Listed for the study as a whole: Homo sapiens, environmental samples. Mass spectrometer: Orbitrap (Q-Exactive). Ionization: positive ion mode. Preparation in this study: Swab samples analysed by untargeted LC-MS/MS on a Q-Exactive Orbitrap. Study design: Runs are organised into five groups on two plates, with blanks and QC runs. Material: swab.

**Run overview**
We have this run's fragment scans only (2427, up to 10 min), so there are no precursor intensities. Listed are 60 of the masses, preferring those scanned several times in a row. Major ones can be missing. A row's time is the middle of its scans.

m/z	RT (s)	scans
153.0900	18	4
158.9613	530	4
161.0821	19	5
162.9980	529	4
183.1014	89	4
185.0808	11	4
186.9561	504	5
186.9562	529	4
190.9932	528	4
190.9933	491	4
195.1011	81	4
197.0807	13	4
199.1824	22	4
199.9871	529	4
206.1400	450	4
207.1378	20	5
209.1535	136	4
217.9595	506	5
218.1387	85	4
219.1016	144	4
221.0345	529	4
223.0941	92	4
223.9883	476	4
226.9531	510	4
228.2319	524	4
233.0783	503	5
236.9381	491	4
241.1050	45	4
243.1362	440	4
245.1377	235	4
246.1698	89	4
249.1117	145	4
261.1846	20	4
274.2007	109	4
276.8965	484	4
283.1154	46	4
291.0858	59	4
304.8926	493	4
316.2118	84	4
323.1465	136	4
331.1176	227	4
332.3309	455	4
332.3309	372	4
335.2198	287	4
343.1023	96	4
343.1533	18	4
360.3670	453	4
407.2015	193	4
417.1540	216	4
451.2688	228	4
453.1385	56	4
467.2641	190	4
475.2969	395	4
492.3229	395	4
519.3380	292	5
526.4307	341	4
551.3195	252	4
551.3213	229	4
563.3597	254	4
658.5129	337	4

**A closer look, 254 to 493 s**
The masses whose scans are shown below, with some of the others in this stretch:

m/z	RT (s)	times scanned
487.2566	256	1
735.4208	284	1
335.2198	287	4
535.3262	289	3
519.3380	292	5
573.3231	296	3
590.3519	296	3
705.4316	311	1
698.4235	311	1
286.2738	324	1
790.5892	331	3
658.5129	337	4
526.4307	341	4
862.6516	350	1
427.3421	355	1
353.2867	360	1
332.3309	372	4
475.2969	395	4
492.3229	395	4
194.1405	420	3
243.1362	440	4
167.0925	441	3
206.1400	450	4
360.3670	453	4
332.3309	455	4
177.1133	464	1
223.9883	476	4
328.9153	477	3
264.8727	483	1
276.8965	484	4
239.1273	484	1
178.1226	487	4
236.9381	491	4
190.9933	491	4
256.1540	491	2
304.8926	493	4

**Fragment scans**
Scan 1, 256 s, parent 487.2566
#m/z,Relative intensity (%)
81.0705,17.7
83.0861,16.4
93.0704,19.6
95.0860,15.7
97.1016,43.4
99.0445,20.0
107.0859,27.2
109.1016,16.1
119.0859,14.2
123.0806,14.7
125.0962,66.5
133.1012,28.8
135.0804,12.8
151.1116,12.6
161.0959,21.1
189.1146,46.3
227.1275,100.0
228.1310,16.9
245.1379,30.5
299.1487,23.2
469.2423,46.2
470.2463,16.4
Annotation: By mass alone: 151.1116 C10H15O+, 119.0859 C9H11+, 109.1016 C8H13+, 107.0859 C8H11+, 99.0445 C5H7O2+, 97.1016 C7H13+, 95.0860 C7H11+, 93.0704 C7H9+, 83.0861 C6H11+, 81.0705 C6H9+. Formula candidates: C24H40ClN2O6+ 0.10.

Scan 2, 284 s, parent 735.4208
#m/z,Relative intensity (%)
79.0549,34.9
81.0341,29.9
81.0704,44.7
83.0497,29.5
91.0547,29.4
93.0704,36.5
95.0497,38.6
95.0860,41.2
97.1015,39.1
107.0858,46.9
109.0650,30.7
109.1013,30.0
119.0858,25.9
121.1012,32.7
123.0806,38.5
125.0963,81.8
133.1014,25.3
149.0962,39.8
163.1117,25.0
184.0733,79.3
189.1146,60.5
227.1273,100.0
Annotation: By mass alone: 163.1117 C11H15O+, 119.0858 C9H11+, 109.1013 C8H13+, 109.0650 C7H9O+, 107.0858 C8H11+, 97.1015 C7H13+, 95.0860 C7H11+, 95.0497 C6H7O+, 93.0704 C7H9+, 91.0547 C7H7+, 83.0497 C5H7O+, 81.0704 C6H9+, 81.0341 C5H5O+. Formula candidates: C42H59N2O9+ 0.13.

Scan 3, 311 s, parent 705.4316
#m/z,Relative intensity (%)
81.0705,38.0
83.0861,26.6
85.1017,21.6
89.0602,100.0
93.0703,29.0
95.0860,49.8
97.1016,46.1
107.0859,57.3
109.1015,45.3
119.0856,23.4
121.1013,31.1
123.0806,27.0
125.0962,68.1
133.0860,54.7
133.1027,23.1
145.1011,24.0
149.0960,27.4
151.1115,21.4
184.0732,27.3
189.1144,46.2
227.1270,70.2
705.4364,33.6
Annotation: By mass alone: 151.1115 C10H15O+, 145.1011 C11H13+, 119.0856 C9H11+, 109.1015 C8H13+, 107.0859 C8H11+, 97.1016 C7H13+, 95.0860 C7H11+, 93.0703 C7H9+, 89.0602 C4H9O2+, 85.1017 C6H13+, 83.0861 C6H11+, 81.0705 C6H9+. Formula candidates: C38H61N2O10+ 0.25.

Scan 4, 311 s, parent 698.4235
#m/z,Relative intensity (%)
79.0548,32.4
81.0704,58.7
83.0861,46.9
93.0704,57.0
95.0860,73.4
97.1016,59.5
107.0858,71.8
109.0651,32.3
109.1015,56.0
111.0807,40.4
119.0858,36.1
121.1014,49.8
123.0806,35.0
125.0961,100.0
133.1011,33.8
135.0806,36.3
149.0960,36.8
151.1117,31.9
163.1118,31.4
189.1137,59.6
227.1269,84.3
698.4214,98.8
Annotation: Formula candidates: C33H65NO12P+ 0.69; C38H61NNaO9+ 0.11. Assuming C33H65NO12P+: assigned product ions: 227.1269 C12H19O4+, 163.1118 C11H15O+, 151.1117 C10H15O+, 119.0858 C9H11+, 111.0807 C7H11O+, 109.1015 C8H13+, 109.0651 C7H9O+, 107.0858 C8H11+, 97.1016 C7H13+, 95.0860 C7H11+, 93.0704 C7H9+, 83.0861 C6H11+, 81.0704 C6H9+, 79.0548 C6H7+.

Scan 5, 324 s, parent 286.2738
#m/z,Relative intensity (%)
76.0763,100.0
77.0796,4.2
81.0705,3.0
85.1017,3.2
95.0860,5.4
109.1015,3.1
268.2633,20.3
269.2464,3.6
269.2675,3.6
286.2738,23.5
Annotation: Tentatively N-(2-hydroxypropyl)tetradecanamide, CCCCCCCCCCCCCC(=O)NCC(C)O or a related isomer (C17H35NO2, [M+H]+). Likely class: Fatty Acyls.
Assigned peaks:
76.0763 C3H10NO+
95.0860 C7H11+
268.2633 C17H34NO+ (loss of H2O)
286.2738 precursor

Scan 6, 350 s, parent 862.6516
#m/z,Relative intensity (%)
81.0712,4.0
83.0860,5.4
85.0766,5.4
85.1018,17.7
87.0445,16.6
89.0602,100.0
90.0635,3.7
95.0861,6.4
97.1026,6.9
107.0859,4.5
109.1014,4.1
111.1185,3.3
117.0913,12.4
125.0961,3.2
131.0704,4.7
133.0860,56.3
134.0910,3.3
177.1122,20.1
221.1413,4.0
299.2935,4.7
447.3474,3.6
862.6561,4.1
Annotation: By mass alone: 117.0913 C6H13O2+, 95.0861 C7H11+, 89.0602 C4H9O2+, 87.0445 C4H7O2+, 85.1018 C6H13+, 85.0766 C4H9N2+, 83.0860 C6H11+.

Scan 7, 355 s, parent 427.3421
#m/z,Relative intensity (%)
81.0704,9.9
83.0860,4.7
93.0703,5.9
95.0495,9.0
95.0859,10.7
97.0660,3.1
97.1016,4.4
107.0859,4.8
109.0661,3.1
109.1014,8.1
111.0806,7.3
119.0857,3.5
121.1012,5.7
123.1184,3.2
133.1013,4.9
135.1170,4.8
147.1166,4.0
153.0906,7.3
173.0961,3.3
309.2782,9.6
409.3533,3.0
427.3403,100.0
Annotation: Ion formula probably C25H47O5+. This ion alone may not settle the call.
Assigned peaks:
81.0704 C6H9+
83.0860 C6H11+
93.0703 C7H9+
95.0495 C6H7O+
95.0859 C7H11+
97.1016 C7H13+
107.0859 C8H11+
109.1014 C8H13+
111.0806 C7H11O+
119.0857 C9H11+
135.1170 C10H15+
147.1166 C11H15+
173.0961 C12H13O+
309.2782 C20H37O2+
427.3403 precursor

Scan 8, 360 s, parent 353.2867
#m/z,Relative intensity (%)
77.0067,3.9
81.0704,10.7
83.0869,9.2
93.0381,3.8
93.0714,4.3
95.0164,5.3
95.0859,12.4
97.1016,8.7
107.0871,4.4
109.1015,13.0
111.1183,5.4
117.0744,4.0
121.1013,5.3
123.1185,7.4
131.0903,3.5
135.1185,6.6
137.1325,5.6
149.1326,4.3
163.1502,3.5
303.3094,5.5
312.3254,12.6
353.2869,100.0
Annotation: By mass alone: 149.1326 C11H17+, 137.1325 C10H17+, 109.1015 C8H13+, 97.1016 C7H13+, 95.0859 C7H11+, 81.0704 C6H9+.

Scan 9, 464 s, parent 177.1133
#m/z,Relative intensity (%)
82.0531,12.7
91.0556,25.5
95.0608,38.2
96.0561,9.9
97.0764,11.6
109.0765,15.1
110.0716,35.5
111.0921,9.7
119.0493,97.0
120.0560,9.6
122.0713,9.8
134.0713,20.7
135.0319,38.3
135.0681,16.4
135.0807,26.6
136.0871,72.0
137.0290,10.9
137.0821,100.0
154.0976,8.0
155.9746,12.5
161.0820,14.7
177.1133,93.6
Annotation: The ion is C9H13N4+. This scan alone may not settle the call.
Assigned peaks:
95.0608 C5H7N2+ (loss of C4H6N2)
96.0561 C4H6N3+ (loss of C5H7N)
97.0764 C5H9N2+ (loss of C4H4N2)
109.0765 C6H9N2+ (loss of C3H4N2)
110.0716 C5H8N3+ (loss of C4H5N)
111.0921 C6H11N2+ (loss of C3H2N2)
120.0560 C6H6N3+ (loss of C3H7N)
122.0713 C6H8N3+ (loss of C3H5N)
134.0713 C7H8N3+ (loss of C2H5N)
136.0871 C7H10N3+ (loss of C2H3N)
137.0821 C6H9N4+ (loss of C3H4)
161.0820 C8H9N4+ (loss of CH4)
177.1133 precursor

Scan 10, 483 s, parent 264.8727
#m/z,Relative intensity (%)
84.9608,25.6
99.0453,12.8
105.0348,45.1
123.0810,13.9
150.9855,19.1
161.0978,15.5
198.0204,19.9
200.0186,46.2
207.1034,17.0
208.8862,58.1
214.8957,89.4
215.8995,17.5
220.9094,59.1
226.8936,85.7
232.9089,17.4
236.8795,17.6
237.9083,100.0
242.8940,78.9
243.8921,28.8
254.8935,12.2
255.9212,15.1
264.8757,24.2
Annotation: Likely inorganic or metal-containing ion.

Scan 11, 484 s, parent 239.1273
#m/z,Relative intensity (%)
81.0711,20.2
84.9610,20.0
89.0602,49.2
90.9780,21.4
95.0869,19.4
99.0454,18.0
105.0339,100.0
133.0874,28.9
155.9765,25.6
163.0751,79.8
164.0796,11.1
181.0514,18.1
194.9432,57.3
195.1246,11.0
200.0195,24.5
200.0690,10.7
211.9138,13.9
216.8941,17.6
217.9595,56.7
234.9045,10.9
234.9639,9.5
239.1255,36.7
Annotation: The ion is C13H19O4+. This scan alone may not settle the call.

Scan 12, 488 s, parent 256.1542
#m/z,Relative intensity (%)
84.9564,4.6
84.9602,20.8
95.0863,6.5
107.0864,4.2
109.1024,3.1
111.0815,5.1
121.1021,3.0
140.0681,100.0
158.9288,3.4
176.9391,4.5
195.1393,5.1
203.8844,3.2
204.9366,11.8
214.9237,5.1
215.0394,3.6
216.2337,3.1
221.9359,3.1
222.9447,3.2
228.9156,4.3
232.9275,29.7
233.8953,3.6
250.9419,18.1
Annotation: Ion formula probably C13H22NO4+. This ion alone may not settle the call. Some main peaks are unassigned, so the spectrum may be mixed.

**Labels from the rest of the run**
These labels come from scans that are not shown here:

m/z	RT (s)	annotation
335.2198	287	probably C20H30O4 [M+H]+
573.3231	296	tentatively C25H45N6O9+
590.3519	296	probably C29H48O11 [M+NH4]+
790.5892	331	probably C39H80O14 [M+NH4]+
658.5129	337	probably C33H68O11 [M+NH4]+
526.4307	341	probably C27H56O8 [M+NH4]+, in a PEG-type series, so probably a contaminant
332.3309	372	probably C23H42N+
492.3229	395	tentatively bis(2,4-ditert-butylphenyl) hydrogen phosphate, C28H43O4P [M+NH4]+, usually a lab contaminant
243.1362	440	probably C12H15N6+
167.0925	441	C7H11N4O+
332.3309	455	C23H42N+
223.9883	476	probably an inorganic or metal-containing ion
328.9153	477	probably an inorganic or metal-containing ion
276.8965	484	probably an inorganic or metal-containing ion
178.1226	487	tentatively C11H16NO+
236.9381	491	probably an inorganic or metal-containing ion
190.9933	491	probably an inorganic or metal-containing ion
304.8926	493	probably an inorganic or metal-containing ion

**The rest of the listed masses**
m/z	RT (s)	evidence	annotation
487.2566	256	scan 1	unassigned
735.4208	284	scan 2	unassigned
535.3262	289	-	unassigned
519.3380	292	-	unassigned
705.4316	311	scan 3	unassigned
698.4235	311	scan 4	unassigned
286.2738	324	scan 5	tentatively N-(2-hydroxypropyl)tetradecanamide or an isomer, C17H35NO2 [M+H]+, usually a lab contaminant
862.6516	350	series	likely an ethoxylated polymer, in a series 44.026 Da apart in neutral mass
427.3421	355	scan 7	tentatively C25H47O5+
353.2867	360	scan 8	unassigned
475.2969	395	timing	probably [M+H]+ of the molecule that gives 492.3229 (C28H43O4P), usually a lab contaminant
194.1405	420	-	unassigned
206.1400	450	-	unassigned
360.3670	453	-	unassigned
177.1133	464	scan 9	probably C9H13N4+
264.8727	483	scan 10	probably an inorganic or metal-containing ion
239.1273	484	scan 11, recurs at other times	probably C13H19O4+ (perhaps background, or a peak's tail)
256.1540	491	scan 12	tentatively C13H22NO4+ (the spectrum may be mixed)

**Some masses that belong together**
- At 395 s, 2 masses probably come from one molecule, tentatively bis(2,4-ditert-butylphenyl) hydrogen phosphate (C28H43O4P), usually a lab contaminant: 492.3229 [M+NH4]+ and 475.2969 [M+H]+.